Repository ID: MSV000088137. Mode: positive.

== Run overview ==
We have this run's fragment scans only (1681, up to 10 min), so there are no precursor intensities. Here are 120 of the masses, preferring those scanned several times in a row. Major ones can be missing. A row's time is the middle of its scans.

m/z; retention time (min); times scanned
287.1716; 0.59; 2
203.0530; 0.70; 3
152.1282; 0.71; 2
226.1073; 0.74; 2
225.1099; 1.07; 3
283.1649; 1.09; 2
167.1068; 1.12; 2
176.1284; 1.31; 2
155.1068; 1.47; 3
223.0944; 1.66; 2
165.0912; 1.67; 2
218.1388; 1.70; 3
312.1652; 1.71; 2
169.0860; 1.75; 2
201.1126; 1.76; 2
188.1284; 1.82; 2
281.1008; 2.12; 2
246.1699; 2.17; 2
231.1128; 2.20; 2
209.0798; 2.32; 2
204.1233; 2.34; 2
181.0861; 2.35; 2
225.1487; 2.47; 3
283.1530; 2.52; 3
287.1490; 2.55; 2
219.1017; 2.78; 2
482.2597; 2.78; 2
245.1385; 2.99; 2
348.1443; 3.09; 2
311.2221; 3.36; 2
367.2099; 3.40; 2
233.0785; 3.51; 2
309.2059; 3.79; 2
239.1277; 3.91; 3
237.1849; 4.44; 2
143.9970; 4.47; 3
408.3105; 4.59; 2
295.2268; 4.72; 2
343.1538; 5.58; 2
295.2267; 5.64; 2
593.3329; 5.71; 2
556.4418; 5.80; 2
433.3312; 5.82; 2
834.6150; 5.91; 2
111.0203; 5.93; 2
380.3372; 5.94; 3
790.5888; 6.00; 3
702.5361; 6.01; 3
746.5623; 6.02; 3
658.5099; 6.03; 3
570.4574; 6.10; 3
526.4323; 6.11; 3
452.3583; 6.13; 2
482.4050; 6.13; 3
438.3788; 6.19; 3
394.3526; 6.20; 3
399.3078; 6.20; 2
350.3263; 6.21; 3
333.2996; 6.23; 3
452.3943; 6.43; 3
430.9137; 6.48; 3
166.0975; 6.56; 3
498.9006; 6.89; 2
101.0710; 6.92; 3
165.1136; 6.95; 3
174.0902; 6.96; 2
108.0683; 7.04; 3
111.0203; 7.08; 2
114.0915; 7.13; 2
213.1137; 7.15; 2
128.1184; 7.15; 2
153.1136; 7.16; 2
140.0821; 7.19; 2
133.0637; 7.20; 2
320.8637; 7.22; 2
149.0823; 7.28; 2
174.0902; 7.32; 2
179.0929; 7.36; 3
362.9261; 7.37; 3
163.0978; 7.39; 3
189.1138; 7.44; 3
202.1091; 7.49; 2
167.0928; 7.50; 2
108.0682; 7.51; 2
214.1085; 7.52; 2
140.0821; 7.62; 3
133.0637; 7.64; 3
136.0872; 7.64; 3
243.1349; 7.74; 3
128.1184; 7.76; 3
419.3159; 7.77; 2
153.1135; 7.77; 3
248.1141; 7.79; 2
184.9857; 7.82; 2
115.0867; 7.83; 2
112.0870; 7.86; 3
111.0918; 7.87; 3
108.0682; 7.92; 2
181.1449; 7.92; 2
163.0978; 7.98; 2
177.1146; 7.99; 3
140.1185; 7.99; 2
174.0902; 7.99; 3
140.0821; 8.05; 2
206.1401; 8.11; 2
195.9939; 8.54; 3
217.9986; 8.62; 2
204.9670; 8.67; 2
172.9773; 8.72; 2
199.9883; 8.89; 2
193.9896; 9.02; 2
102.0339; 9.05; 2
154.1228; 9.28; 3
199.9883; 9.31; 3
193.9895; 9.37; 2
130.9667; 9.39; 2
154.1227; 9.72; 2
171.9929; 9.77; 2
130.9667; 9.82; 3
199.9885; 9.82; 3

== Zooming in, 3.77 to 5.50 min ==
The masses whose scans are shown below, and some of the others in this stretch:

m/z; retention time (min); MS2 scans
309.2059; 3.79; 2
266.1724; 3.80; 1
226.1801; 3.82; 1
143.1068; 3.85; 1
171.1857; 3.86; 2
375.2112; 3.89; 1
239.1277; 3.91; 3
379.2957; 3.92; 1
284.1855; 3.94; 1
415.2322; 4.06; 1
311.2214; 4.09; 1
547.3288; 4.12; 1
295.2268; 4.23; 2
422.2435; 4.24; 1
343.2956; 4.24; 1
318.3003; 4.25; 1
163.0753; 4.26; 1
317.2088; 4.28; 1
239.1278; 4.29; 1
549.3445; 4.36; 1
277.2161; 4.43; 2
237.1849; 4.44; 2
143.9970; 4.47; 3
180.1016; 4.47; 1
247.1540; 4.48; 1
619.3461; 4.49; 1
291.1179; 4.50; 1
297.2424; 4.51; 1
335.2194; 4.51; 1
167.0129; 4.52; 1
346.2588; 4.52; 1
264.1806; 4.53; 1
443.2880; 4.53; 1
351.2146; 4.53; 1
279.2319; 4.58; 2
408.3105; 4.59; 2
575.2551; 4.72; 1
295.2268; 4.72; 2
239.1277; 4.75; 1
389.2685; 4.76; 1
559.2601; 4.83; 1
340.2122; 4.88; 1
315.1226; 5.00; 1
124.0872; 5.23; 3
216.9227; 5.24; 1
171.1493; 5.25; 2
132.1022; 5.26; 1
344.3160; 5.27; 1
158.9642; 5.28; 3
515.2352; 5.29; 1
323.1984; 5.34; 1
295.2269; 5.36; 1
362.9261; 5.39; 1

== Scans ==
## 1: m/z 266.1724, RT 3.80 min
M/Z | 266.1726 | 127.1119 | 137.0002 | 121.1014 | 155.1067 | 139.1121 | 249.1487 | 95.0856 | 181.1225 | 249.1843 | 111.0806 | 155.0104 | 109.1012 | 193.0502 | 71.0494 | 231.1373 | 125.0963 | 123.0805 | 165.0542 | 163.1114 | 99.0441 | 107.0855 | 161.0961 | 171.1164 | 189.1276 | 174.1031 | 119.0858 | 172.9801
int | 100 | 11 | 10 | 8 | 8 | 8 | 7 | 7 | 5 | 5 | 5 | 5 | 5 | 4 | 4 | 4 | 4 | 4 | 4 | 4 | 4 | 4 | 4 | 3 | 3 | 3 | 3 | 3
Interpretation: By mass alone: 155.1067 C9H15O2+, 139.1121 C9H15O+, 127.1119 C8H15O+, 125.0963 C8H13O+, 111.0806 C7H11O+, 109.1012 C8H13+, 99.0441 C5H7O2+, 95.0856 C7H11+, 71.0494 C4H7O+.

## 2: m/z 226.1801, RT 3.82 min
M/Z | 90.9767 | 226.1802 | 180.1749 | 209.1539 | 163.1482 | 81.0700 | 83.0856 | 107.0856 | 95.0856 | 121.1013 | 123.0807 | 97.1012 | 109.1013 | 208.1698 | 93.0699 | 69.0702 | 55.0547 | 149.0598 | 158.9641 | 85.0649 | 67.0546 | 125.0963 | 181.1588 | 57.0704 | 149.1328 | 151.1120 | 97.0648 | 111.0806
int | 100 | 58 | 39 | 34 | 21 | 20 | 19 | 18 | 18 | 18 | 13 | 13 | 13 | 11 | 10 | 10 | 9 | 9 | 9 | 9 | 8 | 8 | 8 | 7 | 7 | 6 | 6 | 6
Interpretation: Best ion formula, uncertain: C13H24NO2+. (p = 0.88).
Peak formulas, by exact mass: m/z 55.0547 C4H7+; m/z 57.0704 C4H9+; m/z 67.0546 C5H7+; m/z 69.0702 C5H9+; m/z 81.0700 C6H9+; m/z 83.0856 C6H11+; m/z 85.0649 C5H9O+; m/z 93.0699 C7H9+; m/z 95.0856 C7H11+; m/z 97.0648 C6H9O+; m/z 97.1012 C7H13+; m/z 107.0856 C8H11+; m/z 109.1013 C8H13+; m/z 111.0806 C7H11O+; m/z 121.1013 C9H13+; m/z 123.0807 C8H11O+; m/z 125.0963 C8H13O+; m/z 149.1328 C11H17+ loss of C2H7NO2; m/z 151.1120 C10H15O+ loss of C3H9NO; m/z 163.1482 C12H19+ loss of CH5NO2; m/z 180.1749 C12H22N+ loss of CH2O2; m/z 181.1588 C12H21O+ loss of CH3NO; m/z 208.1698 C13H22NO+ loss of H2O; m/z 209.1539 C13H21O2+ loss of NH3; m/z 226.1802 precursor

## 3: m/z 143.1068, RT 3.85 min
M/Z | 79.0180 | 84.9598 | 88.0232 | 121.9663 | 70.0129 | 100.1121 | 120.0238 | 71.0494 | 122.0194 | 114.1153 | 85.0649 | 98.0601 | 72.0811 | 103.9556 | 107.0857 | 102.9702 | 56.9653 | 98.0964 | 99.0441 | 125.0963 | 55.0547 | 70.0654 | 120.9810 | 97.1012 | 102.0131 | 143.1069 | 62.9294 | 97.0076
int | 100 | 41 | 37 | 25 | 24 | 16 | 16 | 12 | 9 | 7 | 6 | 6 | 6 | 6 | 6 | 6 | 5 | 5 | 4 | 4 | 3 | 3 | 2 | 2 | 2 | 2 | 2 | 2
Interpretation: Best ion formula, uncertain: C8H15O2+. A better scan would help confirm this. Some main peaks are unassigned, so the spectrum may be mixed.

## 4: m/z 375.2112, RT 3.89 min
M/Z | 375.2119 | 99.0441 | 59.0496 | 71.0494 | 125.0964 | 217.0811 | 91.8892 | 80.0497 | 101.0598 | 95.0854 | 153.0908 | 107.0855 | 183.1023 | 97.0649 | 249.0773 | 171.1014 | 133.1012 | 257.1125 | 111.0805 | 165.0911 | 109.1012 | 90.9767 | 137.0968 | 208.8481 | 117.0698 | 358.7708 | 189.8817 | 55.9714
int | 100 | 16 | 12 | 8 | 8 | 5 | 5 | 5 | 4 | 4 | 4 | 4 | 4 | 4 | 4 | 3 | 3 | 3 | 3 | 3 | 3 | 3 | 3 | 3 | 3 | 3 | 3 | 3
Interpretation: By mass alone: 171.1014 C9H15O3+, 137.0968 C9H13O+, 133.1012 C10H13+, 125.0964 C8H13O+, 117.0698 C9H9+, 111.0805 C7H11O+, 109.1012 C8H13+, 107.0855 C8H11+, 101.0598 C5H9O2+, 99.0441 C5H7O2+, 97.0649 C6H9O+, 95.0854 C7H11+, 80.0497 C5H6N+, 71.0494 C4H7O+, 59.0496 C3H7O+.

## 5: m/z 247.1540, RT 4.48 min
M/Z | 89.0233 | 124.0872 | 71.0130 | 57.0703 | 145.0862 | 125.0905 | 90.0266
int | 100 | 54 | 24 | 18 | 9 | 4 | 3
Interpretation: Tentatively dibutyl (s)-malate, CCCCOC(=O)CC(O)C(=O)OCCCC (C12H22O5, [M+H]+). (p = 0.67).
Candidates for C12H22O5 [M+H]+, with the chance of each: dibutyl (s)-malate, CCCCOC(=O)CC(O)C(=O)OCCCC, p=0.67; other, p=0.33
Peak formulas, by exact mass: m/z 57.0703 C4H9+; m/z 71.0130 C3H3O2+; m/z 89.0233 C3H5O3+; m/z 145.0862 C7H13O3+

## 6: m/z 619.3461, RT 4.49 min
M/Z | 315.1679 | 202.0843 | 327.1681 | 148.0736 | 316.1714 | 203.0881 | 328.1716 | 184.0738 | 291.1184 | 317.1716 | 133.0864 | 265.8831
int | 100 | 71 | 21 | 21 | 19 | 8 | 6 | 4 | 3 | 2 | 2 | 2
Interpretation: Likely Stercobilinogen, CCC1C(=O)NC(Cc2[nH]c(Cc3[nH]c(CC4NC(=O)C(C)C4CC)c(C)c3CCC(=O)O)c(CCC(=O)O)c2C)C1C (C33H48N4O6, [M+Na]+). (p = 0.76).
Candidates for C33H48N4O6 [M+Na]+, with the chance of each: Stercobilinogen, CCC1C(=O)NC(Cc2[nH]c(Cc3[nH]c(CC4NC(=O)C(C)C4CC)c(C)c3CCC(=O)O)c(CCC(=O)O)c2C)C1C, p=0.76; other, p=0.24
Peak formulas, by exact mass: m/z 148.0736 C7H11NNaO+; m/z 202.0843 C10H13NNaO2+; m/z 315.1679 C16H24N2NaO3+; m/z 327.1681 C17H24N2NaO3+

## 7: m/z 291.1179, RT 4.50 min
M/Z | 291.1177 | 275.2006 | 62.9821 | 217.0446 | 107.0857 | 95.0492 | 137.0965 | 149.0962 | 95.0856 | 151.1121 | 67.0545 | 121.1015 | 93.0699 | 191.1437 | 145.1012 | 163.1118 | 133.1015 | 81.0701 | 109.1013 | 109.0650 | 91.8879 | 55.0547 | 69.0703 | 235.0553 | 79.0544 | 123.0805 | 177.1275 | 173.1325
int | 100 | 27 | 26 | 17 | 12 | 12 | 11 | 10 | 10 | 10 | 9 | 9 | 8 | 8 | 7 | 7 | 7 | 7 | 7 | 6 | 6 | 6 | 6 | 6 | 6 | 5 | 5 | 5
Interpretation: Comes out with scan 5, and together they fit one molecule, C12H22O5, as [M+H]+ there and [M+2Na-H]+ here. Going by this scan only: Precursor loses C4H8 to 235.0553. By mass alone: 173.1325 C13H17+, 163.1118 C11H15O+, 151.1121 C10H15O+, 149.0962 C10H13O+, 145.1012 C11H13+, 137.0965 C9H13O+, 133.1015 C10H13+, 123.0805 C8H11O+, 121.1015 C9H13+, 109.1013 C8H13+, 109.0650 C7H9O+, 107.0857 C8H11+, 95.0856 C7H11+, 95.0492 C6H7O+, 93.0699 C7H9+, 81.0701 C6H9+, 79.0544 C6H7+, 69.0703 C5H9+, 67.0545 C5H7+, 55.0547 C4H7+.

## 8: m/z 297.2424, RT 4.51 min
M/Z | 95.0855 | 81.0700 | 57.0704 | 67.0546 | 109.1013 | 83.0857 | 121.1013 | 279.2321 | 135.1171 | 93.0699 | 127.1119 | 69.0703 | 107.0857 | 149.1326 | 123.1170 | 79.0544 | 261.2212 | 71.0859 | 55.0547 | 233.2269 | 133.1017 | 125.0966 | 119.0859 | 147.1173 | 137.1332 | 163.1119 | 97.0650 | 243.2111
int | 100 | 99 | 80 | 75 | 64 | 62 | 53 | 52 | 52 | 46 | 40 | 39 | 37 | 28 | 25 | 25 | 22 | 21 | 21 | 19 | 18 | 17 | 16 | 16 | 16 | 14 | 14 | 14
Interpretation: Tentatively the lipid FA 18:1;O2 (C18H34O4, [M+H-H2O]+). (p = 0.54).
Peak formulas, by exact mass: m/z 55.0547 C4H7+; m/z 57.0704 C4H9+; m/z 67.0546 C5H7+; m/z 69.0703 C5H9+; m/z 71.0859 C5H11+; m/z 79.0544 C6H7+; m/z 81.0700 C6H9+; m/z 83.0857 C6H11+; m/z 93.0699 C7H9+; m/z 95.0855 C7H11+; m/z 97.0650 C6H9O+; m/z 107.0857 C8H11+; m/z 109.1013 C8H13+; m/z 119.0859 C9H11+; m/z 121.1013 C9H13+; m/z 123.1170 C9H15+; m/z 125.0966 C8H13O+; m/z 127.1119 C8H15O+; m/z 133.1017 C10H13+; m/z 135.1171 C10H15+; m/z 137.1332 C10H17+; m/z 147.1173 C11H15+; m/z 149.1326 C11H17+; m/z 163.1119 C11H15O+; m/z 233.2269 C17H29+ loss of CH2O2 + H2O; m/z 243.2111 C18H27+ loss of 3 H2O; m/z 261.2212 C18H29O+ loss of 2 H2O; m/z 279.2321 C18H31O2+ loss of H2O

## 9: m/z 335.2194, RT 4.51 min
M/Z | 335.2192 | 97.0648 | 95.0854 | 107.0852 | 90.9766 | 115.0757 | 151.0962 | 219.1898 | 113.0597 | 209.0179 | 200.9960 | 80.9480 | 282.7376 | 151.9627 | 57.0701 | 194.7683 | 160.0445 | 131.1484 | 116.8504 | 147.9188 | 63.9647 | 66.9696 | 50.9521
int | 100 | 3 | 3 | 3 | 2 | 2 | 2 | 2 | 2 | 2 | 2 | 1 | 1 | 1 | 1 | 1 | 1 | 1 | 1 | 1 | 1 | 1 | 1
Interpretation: Best ion formula, uncertain: C18H32NaO4+. A better scan would help confirm this.

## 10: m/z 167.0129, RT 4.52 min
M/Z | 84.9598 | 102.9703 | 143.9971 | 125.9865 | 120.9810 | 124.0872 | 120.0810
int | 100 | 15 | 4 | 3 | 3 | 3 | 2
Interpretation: Likely inorganic or metal-containing ion. (p = 0.80)

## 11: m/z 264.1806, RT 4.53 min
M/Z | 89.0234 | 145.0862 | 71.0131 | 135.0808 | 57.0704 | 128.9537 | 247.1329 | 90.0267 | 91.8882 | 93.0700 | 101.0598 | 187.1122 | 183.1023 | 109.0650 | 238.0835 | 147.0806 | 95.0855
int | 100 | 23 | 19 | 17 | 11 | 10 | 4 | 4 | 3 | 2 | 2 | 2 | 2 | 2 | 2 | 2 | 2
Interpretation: Comes out with scan 5, and the two masses fit one molecule, C12H22O5, as [M+H]+ there and [M+NH4]+ here. Likely dibutyl (s)-malate, CCCCOC(=O)CC(O)C(=O)OCCCC (C12H22O5, [M+NH4]+). (p = 0.71).
Candidates for C12H22O5 [M+NH4]+, with the chance of each: dibutyl (s)-malate, CCCCOC(=O)CC(O)C(=O)OCCCC, p=0.71; other, p=0.29
Peak formulas, by exact mass: m/z 57.0704 C4H9+ (piece *CCCC); m/z 71.0131 C3H3O2+; m/z 89.0234 C3H5O3+; m/z 135.0808 C9H11O+; m/z 145.0862 C7H13O3+

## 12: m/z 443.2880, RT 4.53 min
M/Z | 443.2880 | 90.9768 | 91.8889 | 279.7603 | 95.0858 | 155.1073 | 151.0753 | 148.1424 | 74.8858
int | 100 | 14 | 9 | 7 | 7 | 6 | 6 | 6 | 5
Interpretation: Ion formula C24H40N2NaO4+; adduct and structure open. This ion alone may not settle the call.

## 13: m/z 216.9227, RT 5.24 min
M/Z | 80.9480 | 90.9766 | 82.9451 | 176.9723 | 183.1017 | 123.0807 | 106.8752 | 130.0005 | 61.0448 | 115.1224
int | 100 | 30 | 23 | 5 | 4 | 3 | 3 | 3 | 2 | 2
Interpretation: Likely salt cluster ion: C2O2ClF3Na3+. (p = 0.97)

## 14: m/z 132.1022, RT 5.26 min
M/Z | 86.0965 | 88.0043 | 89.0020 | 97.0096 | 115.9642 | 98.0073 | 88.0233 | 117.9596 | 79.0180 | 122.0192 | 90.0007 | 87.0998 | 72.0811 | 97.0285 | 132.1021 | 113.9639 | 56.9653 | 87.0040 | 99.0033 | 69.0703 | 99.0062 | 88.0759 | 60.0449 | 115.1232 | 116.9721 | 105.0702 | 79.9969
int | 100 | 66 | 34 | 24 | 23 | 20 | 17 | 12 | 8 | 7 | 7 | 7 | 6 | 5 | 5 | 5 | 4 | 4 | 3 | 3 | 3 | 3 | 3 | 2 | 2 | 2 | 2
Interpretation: Ion C6H14NO2+, likely [M+H]+ of C6H13NO2; structure open. Some main peaks are unassigned, so the spectrum may be mixed.

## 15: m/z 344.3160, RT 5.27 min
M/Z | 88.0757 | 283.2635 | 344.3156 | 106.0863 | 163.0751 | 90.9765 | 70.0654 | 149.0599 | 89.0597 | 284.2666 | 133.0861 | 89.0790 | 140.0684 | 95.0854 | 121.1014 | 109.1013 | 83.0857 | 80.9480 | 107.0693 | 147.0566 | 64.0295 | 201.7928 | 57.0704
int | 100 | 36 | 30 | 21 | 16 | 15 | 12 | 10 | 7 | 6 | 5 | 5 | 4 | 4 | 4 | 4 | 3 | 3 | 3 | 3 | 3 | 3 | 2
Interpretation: [M+H]+ of C20H41NO3; a weak lead is N,N-bis(2-hydroxyethyl)hexadecanamide, CCCCCCCCCCCCCCCC(=O)N(CCO)CCO or something close to it. (p = 0.63).
Peak formulas, by exact mass: m/z 70.0654 C4H8N+; m/z 88.0757 C4H10NO+; m/z 95.0854 C7H11+; m/z 106.0863 C4H12NO2+; m/z 283.2635 C18H35O2+ loss of C2H7NO; m/z 344.3156 precursor

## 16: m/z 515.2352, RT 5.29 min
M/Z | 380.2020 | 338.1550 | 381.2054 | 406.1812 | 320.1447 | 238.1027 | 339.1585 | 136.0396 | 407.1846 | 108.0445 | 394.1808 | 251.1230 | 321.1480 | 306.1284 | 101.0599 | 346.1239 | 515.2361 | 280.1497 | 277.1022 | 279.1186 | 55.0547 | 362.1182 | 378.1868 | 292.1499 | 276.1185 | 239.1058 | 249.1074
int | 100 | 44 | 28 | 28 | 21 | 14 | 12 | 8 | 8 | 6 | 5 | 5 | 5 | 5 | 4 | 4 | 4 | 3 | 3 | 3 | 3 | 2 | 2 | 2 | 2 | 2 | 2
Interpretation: Ion C31H32FN2O4+, likely [M+H]+ of C31H31FN2O4; structure open. (p = 0.85).
Candidates for C31H31FN2O4 [M+H]+, with the chance of each: CC(C)c1c(C(=O)Nc2ccc(O)cc2)c(-c2ccccc2)c(-c2ccc(F)cc2)n1CCCCC(=O)O (in silico), p=0.16; other, p=0.84
Peak formulas, by exact mass: m/z 101.0599 C5H9O2+; m/z 108.0445 C6H6NO+; m/z 136.0396 C7H6NO2+; m/z 238.1027 C16H13FN+; m/z 251.1230 C18H16F+; m/z 346.1239 C22H17FNO2+; m/z 515.2361 precursor

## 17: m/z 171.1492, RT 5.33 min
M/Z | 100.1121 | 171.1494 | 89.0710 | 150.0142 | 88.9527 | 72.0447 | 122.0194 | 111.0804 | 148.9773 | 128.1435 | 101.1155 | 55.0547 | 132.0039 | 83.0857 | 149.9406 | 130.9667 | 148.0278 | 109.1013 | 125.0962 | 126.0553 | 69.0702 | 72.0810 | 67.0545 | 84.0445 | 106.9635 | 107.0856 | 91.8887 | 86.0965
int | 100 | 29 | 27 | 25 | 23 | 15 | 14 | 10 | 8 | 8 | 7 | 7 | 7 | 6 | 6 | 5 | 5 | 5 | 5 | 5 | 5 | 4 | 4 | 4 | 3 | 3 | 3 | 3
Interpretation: Ion C9H19N2O+, likely [M+H]+ of C9H18N2O; structure open. (p = 0.84).
Peak formulas, by exact mass: m/z 55.0547 C4H7+; m/z 69.0702 C5H9+; m/z 72.0447 C3H6NO+ loss of C6H13N; m/z 72.0810 C4H10N+ loss of C5H9NO; m/z 83.0857 C6H11+ loss of C3H8N2O; m/z 89.0710 C3H9N2O+ loss of C6H10; m/z 100.1121 C6H14N+ loss of C3H5NO; m/z 109.1013 C8H13+ loss of CH6N2O; m/z 111.0804 C7H11O+ loss of C2H8N2; m/z 125.0962 C8H13O+ loss of CH6N2; m/z 128.1435 C8H18N+ loss of HNCO; m/z 171.1494 precursor

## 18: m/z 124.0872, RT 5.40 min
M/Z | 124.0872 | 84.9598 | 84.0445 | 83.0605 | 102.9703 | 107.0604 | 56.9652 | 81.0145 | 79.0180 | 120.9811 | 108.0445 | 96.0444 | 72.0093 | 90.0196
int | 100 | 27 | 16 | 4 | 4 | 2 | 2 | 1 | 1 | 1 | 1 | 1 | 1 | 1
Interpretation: Best ion formula, uncertain: C6H10N3+. May be an in-source fragment.

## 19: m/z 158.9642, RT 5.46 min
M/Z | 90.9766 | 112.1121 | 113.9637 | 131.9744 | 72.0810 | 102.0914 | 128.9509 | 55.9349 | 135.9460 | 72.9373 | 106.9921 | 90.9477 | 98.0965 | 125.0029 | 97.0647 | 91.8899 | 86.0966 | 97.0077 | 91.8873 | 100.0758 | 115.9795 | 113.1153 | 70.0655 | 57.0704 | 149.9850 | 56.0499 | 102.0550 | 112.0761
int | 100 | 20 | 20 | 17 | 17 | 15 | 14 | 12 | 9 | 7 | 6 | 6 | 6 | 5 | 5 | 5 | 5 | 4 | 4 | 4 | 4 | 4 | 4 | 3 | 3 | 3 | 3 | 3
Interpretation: Likely salt cluster ion. (p = 0.80)

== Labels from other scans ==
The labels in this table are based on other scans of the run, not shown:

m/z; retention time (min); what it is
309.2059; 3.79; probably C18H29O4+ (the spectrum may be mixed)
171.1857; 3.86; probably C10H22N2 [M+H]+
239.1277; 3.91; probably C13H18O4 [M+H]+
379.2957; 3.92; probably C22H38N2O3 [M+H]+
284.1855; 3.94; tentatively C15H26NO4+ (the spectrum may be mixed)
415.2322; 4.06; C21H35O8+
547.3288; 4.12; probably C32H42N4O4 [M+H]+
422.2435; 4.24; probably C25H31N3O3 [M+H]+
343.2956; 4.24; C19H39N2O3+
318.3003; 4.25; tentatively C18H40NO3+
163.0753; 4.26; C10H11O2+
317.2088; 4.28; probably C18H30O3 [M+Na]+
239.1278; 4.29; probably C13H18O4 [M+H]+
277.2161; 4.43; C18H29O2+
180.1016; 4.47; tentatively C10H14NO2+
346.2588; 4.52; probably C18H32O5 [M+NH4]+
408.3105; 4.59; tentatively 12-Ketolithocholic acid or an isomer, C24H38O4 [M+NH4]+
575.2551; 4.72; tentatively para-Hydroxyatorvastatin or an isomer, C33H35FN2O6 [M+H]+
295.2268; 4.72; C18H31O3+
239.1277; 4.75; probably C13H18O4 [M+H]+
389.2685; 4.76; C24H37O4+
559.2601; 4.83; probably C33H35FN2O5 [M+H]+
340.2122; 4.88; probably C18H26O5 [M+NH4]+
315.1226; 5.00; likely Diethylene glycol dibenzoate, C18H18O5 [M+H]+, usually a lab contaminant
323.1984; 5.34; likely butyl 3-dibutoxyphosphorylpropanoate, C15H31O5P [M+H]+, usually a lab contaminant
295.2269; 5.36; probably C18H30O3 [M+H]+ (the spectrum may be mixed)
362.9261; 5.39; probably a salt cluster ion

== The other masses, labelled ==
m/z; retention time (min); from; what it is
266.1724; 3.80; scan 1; unknown
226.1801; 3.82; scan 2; tentatively C13H24NO2+
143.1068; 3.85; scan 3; tentatively C8H15O2+ (the spectrum may be mixed)
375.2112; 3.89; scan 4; unknown
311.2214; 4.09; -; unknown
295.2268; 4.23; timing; probably [M+H]+ of the molecule that gives 317.2088 (C18H30O3)
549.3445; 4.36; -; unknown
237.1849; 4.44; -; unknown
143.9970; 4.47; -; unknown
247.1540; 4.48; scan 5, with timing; probably [M+H]+ of the molecule that gives 264.1806 (likely dibutyl (s)-malate), usually a lab contaminant
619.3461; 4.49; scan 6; likely Stercobilinogen, C33H48N4O6 [M+Na]+
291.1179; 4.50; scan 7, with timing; probably [M+2Na-H]+ of the molecule that gives 264.1806 (likely dibutyl (s)-malate), usually a lab contaminant
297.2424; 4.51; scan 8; tentatively FA 18:1;O2, C18H34O4 [M+H-H2O]+
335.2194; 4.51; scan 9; tentatively C18H32NaO4+
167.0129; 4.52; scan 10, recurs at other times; probably an inorganic or metal-containing ion (perhaps background, or a peak's tail)
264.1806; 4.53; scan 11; likely dibutyl (s)-malate, C12H22O5 [M+NH4]+, usually a lab contaminant
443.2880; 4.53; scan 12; probably C24H40N2NaO4+
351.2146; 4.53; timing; probably [M+Na]+ of the molecule that gives 346.2588 (C18H32O5)
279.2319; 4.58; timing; probably [M+H-2H2O]+ of the molecule that gives 297.2424 (tentatively FA 18:1;O2)
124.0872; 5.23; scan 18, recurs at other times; tentatively C6H10N3+ (perhaps background, or a peak's tail)
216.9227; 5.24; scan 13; probably a salt cluster ion
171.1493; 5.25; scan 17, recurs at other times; probably C9H18N2O [M+H]+ (perhaps background, or a peak's tail)
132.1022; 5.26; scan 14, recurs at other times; probably C6H13NO2 [M+H]+ (the spectrum may be mixed) (perhaps background, or a peak's tail)
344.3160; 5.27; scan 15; tentatively N,N-bis(2-hydroxyethyl)hexadecanamide or an isomer, C20H41NO3 [M+H]+, usually a lab contaminant
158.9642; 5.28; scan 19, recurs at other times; probably a salt cluster ion (perhaps background, or a peak's tail)
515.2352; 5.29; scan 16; probably C31H31FN2O4 [M+H]+

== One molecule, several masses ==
- At 4.28 min, 2 masses probably come from one molecule, C18H30O3: 317.2088 [M+Na]+ and 295.2268 [M+H]+.
- At 4.51 min, 2 masses probably come from one molecule, tentatively FA 18:1;O2 (C18H34O4): 297.2424 [M+H-H2O]+ and 279.2319 [M+H-2H2O]+.
- At 4.52 min, 2 masses probably come from one molecule, C18H32O5: 346.2588 [M+NH4]+ and 351.2146 [M+Na]+.
- At 4.53 min, 3 masses probably come from one molecule, likely dibutyl (s)-malate (C12H22O5), usually a lab contaminant: 264.1806 [M+NH4]+, 247.1540 [M+H]+ and 291.1179 [M+2Na-H]+.